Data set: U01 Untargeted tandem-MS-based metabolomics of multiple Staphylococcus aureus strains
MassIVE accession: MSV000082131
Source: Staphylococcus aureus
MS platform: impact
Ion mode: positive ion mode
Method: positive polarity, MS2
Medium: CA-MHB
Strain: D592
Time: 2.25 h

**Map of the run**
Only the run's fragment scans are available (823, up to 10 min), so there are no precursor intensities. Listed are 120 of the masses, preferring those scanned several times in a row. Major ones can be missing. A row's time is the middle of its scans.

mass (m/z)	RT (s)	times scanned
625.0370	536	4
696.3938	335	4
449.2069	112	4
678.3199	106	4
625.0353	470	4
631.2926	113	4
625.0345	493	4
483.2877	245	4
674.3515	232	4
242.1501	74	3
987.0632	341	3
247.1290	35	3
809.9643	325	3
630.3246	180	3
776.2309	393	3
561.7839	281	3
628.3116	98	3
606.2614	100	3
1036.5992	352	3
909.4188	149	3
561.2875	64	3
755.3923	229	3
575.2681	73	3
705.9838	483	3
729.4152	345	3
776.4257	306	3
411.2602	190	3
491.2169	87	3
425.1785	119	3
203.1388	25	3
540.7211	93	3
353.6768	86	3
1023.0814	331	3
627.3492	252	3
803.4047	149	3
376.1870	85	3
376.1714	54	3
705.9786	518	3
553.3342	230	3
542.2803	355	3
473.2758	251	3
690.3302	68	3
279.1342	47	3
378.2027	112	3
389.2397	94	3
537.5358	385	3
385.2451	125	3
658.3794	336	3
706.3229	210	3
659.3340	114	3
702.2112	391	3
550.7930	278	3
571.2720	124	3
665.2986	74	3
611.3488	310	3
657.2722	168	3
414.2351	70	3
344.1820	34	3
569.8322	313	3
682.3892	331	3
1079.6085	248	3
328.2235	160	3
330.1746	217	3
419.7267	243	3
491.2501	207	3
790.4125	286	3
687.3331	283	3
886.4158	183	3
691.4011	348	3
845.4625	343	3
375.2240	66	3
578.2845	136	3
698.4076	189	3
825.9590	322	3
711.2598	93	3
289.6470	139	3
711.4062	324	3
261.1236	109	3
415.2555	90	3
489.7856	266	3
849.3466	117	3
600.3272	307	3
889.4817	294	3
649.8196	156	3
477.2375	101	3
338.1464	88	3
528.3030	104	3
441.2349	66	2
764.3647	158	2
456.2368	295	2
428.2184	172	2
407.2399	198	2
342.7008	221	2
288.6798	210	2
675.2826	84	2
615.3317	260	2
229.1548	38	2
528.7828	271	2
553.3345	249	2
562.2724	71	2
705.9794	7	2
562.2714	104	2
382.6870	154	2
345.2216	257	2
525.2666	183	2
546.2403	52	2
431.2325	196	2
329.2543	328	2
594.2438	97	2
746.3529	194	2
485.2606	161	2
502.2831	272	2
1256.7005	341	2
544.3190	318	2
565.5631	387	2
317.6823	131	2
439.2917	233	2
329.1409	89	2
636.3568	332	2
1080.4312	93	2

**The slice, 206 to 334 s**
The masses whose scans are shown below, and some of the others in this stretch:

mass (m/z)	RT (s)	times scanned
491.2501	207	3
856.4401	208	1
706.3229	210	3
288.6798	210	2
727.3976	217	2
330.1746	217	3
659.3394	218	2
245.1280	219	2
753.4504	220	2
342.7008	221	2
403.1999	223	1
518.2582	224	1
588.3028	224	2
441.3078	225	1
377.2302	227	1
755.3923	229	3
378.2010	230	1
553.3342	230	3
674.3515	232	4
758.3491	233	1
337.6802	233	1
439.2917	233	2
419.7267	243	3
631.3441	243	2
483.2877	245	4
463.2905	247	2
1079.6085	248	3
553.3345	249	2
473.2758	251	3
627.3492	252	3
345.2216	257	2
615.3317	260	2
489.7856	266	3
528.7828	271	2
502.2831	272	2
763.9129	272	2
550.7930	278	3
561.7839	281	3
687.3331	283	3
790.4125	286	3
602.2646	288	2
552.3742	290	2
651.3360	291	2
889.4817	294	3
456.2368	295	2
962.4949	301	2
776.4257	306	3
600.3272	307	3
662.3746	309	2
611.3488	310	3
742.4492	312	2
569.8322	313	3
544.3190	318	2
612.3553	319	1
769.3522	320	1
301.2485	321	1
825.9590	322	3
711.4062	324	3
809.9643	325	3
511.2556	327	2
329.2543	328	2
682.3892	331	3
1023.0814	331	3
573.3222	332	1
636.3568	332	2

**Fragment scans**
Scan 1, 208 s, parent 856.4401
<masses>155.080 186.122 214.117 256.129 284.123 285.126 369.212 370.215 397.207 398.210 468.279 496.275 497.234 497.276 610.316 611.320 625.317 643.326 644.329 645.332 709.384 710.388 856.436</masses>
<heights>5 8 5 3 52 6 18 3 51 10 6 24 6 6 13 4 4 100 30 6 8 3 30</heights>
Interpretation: C37H62N9O14+; most likely C37H61N9O14 as [M+H]+. No structure assigned. (p = 0.85). Class: Carboxylic acids and derivatives.
Chance of each structure for C37H61N9O14 [M+H]+: CCC(C)C(NC(=O)C(CCC(=O)O)NC(=O)CNC(=O)C1CCCN1C(=O)C(NC(=O)C(N)CC(N)=O)C(C)C)C(=O)NC(C(=O)NC(CCC(=O)O)C(=O)O)C(C)C (in silico) (0.07); CC(C)CC(NC(=O)C(CCC(=O)O)NC(=O)CNC(=O)C1CCCN1C(=O)C(NC(=O)C(N)CC(N)=O)C(C)C)C(=O)NC(C(=O)NC(CCC(=O)O)C(=O)O)C(C)C (in silico) (0.04); none of these (0.89)
Annotated peaks: 155.080: C7H11N2O2+; 186.122: C8H16N3O2+; 214.117: C9H16N3O3+; 856.436: C37H62N9O14+ (precursor)

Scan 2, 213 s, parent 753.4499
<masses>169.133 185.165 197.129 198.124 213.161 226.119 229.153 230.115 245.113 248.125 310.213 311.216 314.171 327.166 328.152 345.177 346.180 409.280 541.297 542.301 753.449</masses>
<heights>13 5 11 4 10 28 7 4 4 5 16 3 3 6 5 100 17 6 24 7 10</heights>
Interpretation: C35H61N8O10+; most likely C35H60N8O10 as [M+H]+. No structure assigned. (p = 0.80).
Chance of each structure for C35H60N8O10 [M+H]+: CC(C)CC(NC(=O)C(N)C(C)C)C(=O)N1CCCC1C(=O)NC(C(=O)N1CCCC1C(=O)NC(CCC(N)=O)C(=O)NC(C(=O)O)C(C)O)C(C)C (in silico) (0.06); CCC(C)C(NC(=O)C(N)C(C)C)C(=O)N1CCCC1C(=O)NC(C(=O)N1CCCC1C(=O)NC(CCC(N)=O)C(=O)NC(C(=O)O)C(C)O)C(C)C (in silico) (0.04); none of these (0.90)
Annotated peaks: 169.133: C9H17N2O+; 185.165: C10H21N2O+; 197.129: C10H17N2O2+; 229.153: C11H21N2O3+; 753.449: C35H61N8O10+ (precursor)

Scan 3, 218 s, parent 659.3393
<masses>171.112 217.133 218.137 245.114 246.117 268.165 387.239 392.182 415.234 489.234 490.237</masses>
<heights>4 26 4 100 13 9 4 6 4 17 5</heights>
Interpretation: Likely CC(NC(=O)C(N)C(C)C)C(=O)N1CCCC1C(=O)NC(Cc1ccccc1)C(=O)N1CCCC1C(=O)NC(CCC(=O)O)C(=O)O or a close isomer (C32H46N6O9, [M+H]+). (p = 0.80).
Annotated peaks: 171.112: C8H15N2O2+; 217.133: C13H17N2O+; 268.165: C13H22N3O3+

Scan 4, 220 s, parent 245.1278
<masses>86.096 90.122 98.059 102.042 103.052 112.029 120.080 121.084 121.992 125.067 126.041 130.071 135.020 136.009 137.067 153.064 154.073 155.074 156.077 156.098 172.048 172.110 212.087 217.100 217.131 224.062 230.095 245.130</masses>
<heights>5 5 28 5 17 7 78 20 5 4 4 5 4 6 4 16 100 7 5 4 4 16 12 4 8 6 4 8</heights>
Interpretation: [M+H]+ of C14H16N2O2; a weak lead is cyclo(L-Phe-D-Pro), O=C1NC(Cc2ccccc2)C(=O)N2CCCC12 or something close to it. (p = 0.57). Class: Carboxylic acids and derivatives.
Annotated peaks: 86.096: C5H12N+ (loss of C9H5NO2); 98.059: C5H8NO+ (loss of C9H9NO); 120.080: C8H10N+ (loss of C6H7NO2); 153.064: C7H9N2O2+ (loss of C7H8); 172.110: C12H14N+ (loss of C2H3NO2); 217.131: C13H17N2O+ (loss of CO); 245.130: C14H17N2O2+ (precursor)

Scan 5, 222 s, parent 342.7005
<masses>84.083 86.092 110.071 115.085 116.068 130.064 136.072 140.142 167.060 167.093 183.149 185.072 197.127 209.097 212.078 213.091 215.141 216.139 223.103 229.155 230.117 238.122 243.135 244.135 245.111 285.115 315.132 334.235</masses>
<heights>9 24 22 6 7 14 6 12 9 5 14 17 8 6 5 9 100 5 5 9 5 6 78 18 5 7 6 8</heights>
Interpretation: Small ions: 140.142 C9H18N+, 130.064 C9H8N+, 115.085 C5H11N2O+.

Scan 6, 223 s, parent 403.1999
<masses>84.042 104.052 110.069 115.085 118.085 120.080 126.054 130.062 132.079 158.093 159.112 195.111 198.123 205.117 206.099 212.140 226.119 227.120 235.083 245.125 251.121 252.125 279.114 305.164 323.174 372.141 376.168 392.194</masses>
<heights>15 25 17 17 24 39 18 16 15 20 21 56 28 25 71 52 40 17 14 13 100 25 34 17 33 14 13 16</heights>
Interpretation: Small ions: 118.085 C5H12NO2+, 115.085 C5H11N2O+.

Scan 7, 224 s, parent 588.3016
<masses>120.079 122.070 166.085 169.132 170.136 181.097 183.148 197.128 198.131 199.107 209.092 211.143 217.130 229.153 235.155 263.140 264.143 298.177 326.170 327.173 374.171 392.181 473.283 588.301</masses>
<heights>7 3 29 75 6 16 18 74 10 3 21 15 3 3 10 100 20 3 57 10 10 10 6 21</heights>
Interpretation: Likely CC(C)C(NC(=O)C1CCCN1)C(=O)NC(CCC(=O)O)C(=O)N1CCCC1C(=O)NC(Cc1ccccc1)C(=O)O or a close isomer (C29H41N5O8, [M+H]+). (p = 0.79).
Annotated peaks: 120.079: C8H10N+; 166.085: C9H12NO2+; 169.132: C9H17N2O+; 181.097: C9H13N2O2+; 183.148: C10H19N2O+; 197.128: C10H17N2O2+; 209.092: C10H13N2O3+; 211.143: C11H19N2O2+; 326.170: C15H24N3O5+; 374.171: C19H24N3O5+; 588.301: C29H42N5O8+ (precursor)

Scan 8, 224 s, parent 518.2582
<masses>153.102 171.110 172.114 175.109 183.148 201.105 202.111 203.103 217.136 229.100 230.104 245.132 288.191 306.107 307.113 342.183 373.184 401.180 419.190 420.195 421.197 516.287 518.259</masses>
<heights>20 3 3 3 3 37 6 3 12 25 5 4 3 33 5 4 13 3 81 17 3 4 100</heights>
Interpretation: C23H37N5NaO7+; most likely C23H37N5O7 as [M+Na]+. No structure assigned. A better scan would help confirm this. (p = 0.80).
Annotated peaks: 153.102: C8H13N2O+; 245.132: C19H17+; 518.259: C23H37N5NaO7+ (precursor)

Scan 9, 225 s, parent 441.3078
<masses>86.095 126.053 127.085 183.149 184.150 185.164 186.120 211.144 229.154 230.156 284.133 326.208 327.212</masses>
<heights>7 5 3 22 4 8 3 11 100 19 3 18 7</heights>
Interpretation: C22H41N4O5+; most likely C22H40N4O5 as [M+H]+. No structure assigned. (p = 0.89).
Annotated peaks: 86.095: C5H12N+; 183.149: C10H19N2O+; 185.164: C10H21N2O+; 211.144: C11H19N2O2+; 229.154: C11H21N2O3+

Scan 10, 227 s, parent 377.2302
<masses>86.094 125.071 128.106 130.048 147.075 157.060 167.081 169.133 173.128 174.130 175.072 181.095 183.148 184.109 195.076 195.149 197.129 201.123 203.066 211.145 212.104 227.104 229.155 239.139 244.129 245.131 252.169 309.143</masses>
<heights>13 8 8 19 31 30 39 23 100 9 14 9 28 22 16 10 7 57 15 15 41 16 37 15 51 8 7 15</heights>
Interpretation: No annotation.

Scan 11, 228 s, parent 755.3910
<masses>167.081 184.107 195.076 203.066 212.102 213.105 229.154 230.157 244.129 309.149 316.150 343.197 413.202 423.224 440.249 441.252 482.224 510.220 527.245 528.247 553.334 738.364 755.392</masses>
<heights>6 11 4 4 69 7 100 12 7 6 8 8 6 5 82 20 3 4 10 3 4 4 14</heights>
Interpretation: C33H55N8O12+; most likely C33H54N8O12 as [M+H]+. No structure assigned. (p = 0.86).
Annotated peaks: 167.081: C8H11N2O2+; 184.107: C8H14N3O2+; 195.076: C9H11N2O3+; 212.102: C9H14N3O3+; 229.154: C11H21N2O3+; 755.392: C33H55N8O12+ (precursor)

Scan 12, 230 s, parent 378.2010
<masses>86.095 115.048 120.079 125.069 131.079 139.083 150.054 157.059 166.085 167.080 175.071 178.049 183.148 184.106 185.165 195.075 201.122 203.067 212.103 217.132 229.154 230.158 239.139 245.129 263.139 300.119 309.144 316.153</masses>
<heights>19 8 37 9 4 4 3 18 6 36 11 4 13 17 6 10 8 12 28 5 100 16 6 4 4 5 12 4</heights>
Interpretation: Probably not a sample metabolite as such: magnesium adduct ion, MgC18H30N2O5+. (p = 0.60)

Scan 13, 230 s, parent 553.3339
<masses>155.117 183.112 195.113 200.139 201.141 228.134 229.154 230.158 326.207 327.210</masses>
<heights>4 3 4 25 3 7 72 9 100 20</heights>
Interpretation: [M+H]+ of C26H44N6O7; a weak lead is CCC(C)C(NC(=O)C(N)CC(N)=O)C(=O)N1CCCC1C(=O)N1CCCC1C(=O)NC(CC(C)C)C(=O)O or something close to it. (p = 0.52).
Annotated peaks: 155.117: C8H15N2O+; 200.139: C9H18N3O2+; 229.154: C11H21N2O3+; 326.207: C16H28N3O4+

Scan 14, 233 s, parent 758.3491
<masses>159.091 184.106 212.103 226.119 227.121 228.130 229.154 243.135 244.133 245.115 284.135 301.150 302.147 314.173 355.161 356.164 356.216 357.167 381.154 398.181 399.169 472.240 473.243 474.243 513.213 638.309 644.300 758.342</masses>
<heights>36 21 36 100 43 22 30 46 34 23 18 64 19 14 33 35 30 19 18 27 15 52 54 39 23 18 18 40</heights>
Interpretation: C34H48N9O11+; most likely C34H47N9O11 as [M+H]+. No structure assigned. (p = 0.77).
Annotated peaks: 159.091: C10H11N2+; 184.106: C8H14N3O2+; 212.103: C9H14N3O3+; 229.154: C11H21N2O3+; 244.133: C15H18NO2+; 638.309: C28H44N7O10+ (loss of C6H4N2O); 758.342: C34H48N9O11+ (precursor)

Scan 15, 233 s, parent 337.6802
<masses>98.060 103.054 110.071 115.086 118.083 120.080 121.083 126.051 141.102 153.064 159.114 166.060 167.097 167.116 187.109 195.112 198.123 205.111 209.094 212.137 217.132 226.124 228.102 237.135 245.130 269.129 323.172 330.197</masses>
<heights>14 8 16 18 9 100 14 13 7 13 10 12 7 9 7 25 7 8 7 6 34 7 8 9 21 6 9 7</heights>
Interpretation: Small ions: 115.086 C5H11N2O+, 103.054 C8H7+.

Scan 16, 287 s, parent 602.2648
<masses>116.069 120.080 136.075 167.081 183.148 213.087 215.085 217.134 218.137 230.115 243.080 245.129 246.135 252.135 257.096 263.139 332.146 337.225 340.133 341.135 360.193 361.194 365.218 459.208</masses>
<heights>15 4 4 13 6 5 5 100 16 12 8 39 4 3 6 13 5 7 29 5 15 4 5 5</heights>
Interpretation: C29H40N5O7S+; most likely C29H39N5O7S as [M+H]+. No structure assigned. (p = 0.96).
Chance of each structure for C29H39N5O7S [M+H]+: CSCCC(NC(=O)C1CCC(=O)N1)C(=O)N1CCCC1C(=O)NC(Cc1ccccc1)C(=O)N1CCCC1C(=O)O (in silico) (0.22); none of these (0.78)
Annotated peaks: 116.069: C5H10NO2+; 136.075: C8H10NO+; 167.081: C8H11N2O2+; 183.148: C10H19N2O+; 213.087: C9H13N2O4+; 217.134: C13H17N2O+

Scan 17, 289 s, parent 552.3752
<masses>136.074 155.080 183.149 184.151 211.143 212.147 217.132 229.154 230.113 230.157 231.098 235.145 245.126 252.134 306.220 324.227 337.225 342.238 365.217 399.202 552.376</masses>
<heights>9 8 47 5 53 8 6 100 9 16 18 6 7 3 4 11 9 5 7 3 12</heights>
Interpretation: C28H50N5O6+; most likely C28H49N5O6 as [M+H]+. No structure assigned. (p = 0.90).
Chance of each structure for C28H49N5O6 [M+H]+: CC(C)CC(N)C(=O)N1CCCC1C(=O)NC(CC(C)C)C(=O)N1CCCC1C(=O)NC(CC(C)C)C(=O)O (0.11); CCC(C)C(N)C(=O)N1CCCC1C(=O)NC(C(=O)N1CCCC1C(=O)NC(C(=O)O)C(C)CC)C(C)CC (in silico) (0.04); none of these (0.85)
Annotated peaks: 136.074: C8H10NO+; 155.080: C7H11N2O2+; 183.149: C10H19N2O+; 211.143: C11H19N2O2+; 217.132: C13H17N2O+; 229.154: C11H21N2O3+; 230.113: C9H16N3O4+; 231.098: C9H15N2O5+; 235.145: C13H19N2O2+; 245.126: C14H17N2O2+; 324.227: C17H30N3O3+; 342.238: C17H32N3O4+; 365.217: C18H29N4O4+ (loss of C10H21NO2); 552.376: C28H50N5O6+ (precursor)

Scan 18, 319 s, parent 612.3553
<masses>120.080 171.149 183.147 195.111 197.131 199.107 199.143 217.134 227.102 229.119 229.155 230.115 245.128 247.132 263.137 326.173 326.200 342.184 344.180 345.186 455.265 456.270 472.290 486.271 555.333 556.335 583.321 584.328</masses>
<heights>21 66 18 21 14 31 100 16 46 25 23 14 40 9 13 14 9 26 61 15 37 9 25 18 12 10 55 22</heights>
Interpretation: Small ions: 120.080 C8H10N+. Often a marker: 120.080 (phenylalanine immonium); isomers are possible.

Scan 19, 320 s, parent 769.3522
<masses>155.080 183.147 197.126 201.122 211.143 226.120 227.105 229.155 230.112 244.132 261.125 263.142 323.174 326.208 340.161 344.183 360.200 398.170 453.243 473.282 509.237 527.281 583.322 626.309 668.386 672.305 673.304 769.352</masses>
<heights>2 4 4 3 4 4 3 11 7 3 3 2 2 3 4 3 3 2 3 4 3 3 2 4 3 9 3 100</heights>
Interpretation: C39H50N6NaO9+; most likely C39H50N6O9 as [M+Na]+. No structure assigned. This ion alone may not settle the call. (p = 0.75).
Annotated peaks: 155.080: C7H11N2O2+; 183.147: C8H20N2NaO+; 244.132: C15H18NO2+; 769.352: C39H50N6NaO9+ (precursor)

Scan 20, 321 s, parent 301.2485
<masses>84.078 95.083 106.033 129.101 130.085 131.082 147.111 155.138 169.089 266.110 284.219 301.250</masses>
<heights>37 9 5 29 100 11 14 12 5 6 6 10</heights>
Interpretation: Tentatively Lys-C10:0, CCCCCCCCCC(=O)NC(CCCCN)C(=O)O (C16H32N2O3, [M+H]+). (p = 0.56). Class: Carboxylic acids and derivatives.
Chance of each structure for C16H32N2O3 [M+H]+: Lys-C10:0, CCCCCCCCCC(=O)NC(CCCCN)C(=O)O (0.56); none of these (0.44)
Annotated peaks: 129.101: C6H13N2O+ (loss of C10H20O2); 130.085: C6H12NO2+ (loss of C10H21NO); 131.082: C5H11N2O2+ (loss of C11H22O); 147.111: C6H15N2O2+ (loss of C10H18O); 284.219: C16H30NO3+ (loss of NH3); 301.250: C16H33N2O3+ (precursor)

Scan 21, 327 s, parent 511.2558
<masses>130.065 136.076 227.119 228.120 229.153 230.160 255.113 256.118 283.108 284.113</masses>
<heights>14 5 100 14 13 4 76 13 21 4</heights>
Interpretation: C27H35N4O6+; most likely C27H34N4O6 as [M+H]+. No structure assigned. (p = 0.93).
Annotated peaks: 130.065: C9H8N+; 136.076: C8H10NO+; 227.119: C14H15N2O+; 229.153: C11H21N2O3+; 255.113: C15H15N2O2+; 283.108: C16H15N2O3+

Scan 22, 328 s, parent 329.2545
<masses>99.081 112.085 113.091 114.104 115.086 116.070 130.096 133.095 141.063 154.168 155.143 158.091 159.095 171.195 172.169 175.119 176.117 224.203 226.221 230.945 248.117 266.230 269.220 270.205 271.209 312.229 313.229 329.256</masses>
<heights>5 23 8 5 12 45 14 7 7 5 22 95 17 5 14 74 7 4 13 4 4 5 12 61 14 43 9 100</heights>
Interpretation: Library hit: C10:0 N-Acyl Arginine; C16H32N4O3; [M+H]+; CCCCCCCCCC(=O)NC(CCCN=C(N)N)C(=O)O.
Annotated peaks: 112.085: C5H10N3+; 115.086: C5H11N2O+; 116.070: C5H10NO2+; 130.096: C5H12N3O+ (loss of C11H21NO2); 133.095: C5H13N2O2+ (loss of C11H20N2O); 155.143: C10H19O+ from *C(=O)CCCCCCCCC; 158.091: C6H12N3O2+ from *C(CCCN=C(N)N)C(=O)O; 172.169: C10H22NO+ from *NC(=O)CCCCCCCCC; 175.119: C6H15N4O2+ from *NC(CCCN=C(N)N)C(=O)O; 176.117: C10H14N3+; 269.220: C15H29N2O2+ (loss of CH4N2O); 270.205: C15H28NO3+ from *CCCC(NC(=O)CCCCCCCCC)C(=O)O; 312.229: C16H30N3O3+ (loss of NH3); 329.256: C16H33N4O3+ (precursor)

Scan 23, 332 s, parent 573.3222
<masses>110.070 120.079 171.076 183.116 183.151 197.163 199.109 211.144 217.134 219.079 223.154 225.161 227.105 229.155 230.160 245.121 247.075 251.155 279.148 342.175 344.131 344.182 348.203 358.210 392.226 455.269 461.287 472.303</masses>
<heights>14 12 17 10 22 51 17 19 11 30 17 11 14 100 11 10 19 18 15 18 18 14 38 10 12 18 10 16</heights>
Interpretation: Ion formula probably C25H45N6O9+. (p = 0.51).
Annotated peaks: 110.070: C5H8N3+; 120.079: C8H10N+; 171.076: C7H11N2O3+; 183.116: C14H15+; 197.163: C11H21N2O+; 211.144: C11H19N2O2+; 217.134: C13H17N2O+; 219.079: C16H11O+; 225.161: C17H21+; 251.155: C17H19N2+; 279.148: C18H19N2O+; 344.131: C15H22NO8+; 344.182: C15H26N3O6+; 358.210: C15H28N5O5+; 455.269: C18H39N4O9+ (loss of C7H6N2); 472.303: C23H42N3O7+ (loss of C2H3N3O2)

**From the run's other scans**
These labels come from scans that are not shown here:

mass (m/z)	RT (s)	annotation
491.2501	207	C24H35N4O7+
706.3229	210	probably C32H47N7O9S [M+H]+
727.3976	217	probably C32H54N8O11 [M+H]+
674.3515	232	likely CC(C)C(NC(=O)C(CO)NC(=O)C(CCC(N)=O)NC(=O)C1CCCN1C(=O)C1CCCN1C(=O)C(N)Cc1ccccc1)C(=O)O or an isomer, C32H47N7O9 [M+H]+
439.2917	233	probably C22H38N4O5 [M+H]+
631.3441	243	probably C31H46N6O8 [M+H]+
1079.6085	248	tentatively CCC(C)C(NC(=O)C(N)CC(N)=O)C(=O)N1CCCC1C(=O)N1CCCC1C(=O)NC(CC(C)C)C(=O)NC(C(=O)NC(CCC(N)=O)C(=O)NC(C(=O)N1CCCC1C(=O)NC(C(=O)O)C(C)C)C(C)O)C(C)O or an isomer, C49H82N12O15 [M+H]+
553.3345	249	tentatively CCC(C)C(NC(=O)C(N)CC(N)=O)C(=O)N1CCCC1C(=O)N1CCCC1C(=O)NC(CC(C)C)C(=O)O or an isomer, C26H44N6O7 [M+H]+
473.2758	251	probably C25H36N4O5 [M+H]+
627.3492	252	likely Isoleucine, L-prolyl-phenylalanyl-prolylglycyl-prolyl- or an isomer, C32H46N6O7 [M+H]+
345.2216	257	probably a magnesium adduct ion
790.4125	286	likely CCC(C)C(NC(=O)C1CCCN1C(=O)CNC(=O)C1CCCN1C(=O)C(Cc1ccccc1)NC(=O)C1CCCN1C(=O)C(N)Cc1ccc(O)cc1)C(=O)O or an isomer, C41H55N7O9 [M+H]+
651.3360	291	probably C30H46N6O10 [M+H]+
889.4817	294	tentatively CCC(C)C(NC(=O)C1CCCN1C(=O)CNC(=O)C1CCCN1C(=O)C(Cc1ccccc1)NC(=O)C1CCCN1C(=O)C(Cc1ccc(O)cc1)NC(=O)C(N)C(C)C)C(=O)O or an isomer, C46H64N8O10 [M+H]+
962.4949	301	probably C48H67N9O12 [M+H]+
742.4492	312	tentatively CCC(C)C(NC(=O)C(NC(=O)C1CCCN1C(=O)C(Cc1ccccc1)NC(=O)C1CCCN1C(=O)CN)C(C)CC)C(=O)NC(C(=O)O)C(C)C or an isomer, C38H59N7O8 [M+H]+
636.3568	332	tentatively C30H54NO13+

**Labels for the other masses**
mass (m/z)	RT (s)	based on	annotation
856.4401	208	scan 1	probably C37H61N9O14 [M+H]+
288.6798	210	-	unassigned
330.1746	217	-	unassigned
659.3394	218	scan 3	likely CC(NC(=O)C(N)C(C)C)C(=O)N1CCCC1C(=O)NC(Cc1ccccc1)C(=O)N1CCCC1C(=O)NC(CCC(=O)O)C(=O)O or an isomer, C32H46N6O9 [M+H]+
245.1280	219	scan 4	tentatively cyclo(L-Phe-D-Pro) or an isomer, C14H16N2O2 [M+H]+
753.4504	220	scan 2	probably C35H60N8O10 [M+H]+
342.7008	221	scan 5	unassigned
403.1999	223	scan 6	unassigned
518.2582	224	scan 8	probably C23H37N5O7 [M+Na]+
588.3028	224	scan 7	likely CC(C)C(NC(=O)C1CCCN1)C(=O)NC(CCC(=O)O)C(=O)N1CCCC1C(=O)NC(Cc1ccccc1)C(=O)O or an isomer, C29H41N5O8 [M+H]+
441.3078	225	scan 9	probably C22H40N4O5 [M+H]+
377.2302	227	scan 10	unassigned
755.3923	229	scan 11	probably C33H54N8O12 [M+H]+
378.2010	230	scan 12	probably a magnesium adduct ion
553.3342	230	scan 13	tentatively CCC(C)C(NC(=O)C(N)CC(N)=O)C(=O)N1CCCC1C(=O)N1CCCC1C(=O)NC(CC(C)C)C(=O)O or an isomer, C26H44N6O7 [M+H]+
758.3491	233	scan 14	probably C34H47N9O11 [M+H]+
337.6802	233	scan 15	unassigned
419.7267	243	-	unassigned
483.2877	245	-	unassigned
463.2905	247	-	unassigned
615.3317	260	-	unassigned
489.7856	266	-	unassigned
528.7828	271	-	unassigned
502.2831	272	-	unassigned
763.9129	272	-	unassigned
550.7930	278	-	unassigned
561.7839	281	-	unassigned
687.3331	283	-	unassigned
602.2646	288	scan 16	probably C29H39N5O7S [M+H]+
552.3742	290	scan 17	probably C28H49N5O6 [M+H]+
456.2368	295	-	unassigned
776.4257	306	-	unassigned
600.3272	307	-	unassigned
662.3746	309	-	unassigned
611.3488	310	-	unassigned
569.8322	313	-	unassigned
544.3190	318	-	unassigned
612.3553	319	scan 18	unassigned
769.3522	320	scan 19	probably C39H50N6O9 [M+Na]+
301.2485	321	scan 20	tentatively Lys-C10:0, C16H32N2O3 [M+H]+
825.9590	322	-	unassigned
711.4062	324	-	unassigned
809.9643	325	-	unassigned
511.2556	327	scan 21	probably C27H34N4O6 [M+H]+
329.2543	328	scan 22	putatively C10:0 N-Acyl Arginine, C16H32N4O3 [M+H]+
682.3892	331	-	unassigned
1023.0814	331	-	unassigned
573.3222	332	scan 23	tentatively C25H45N6O9+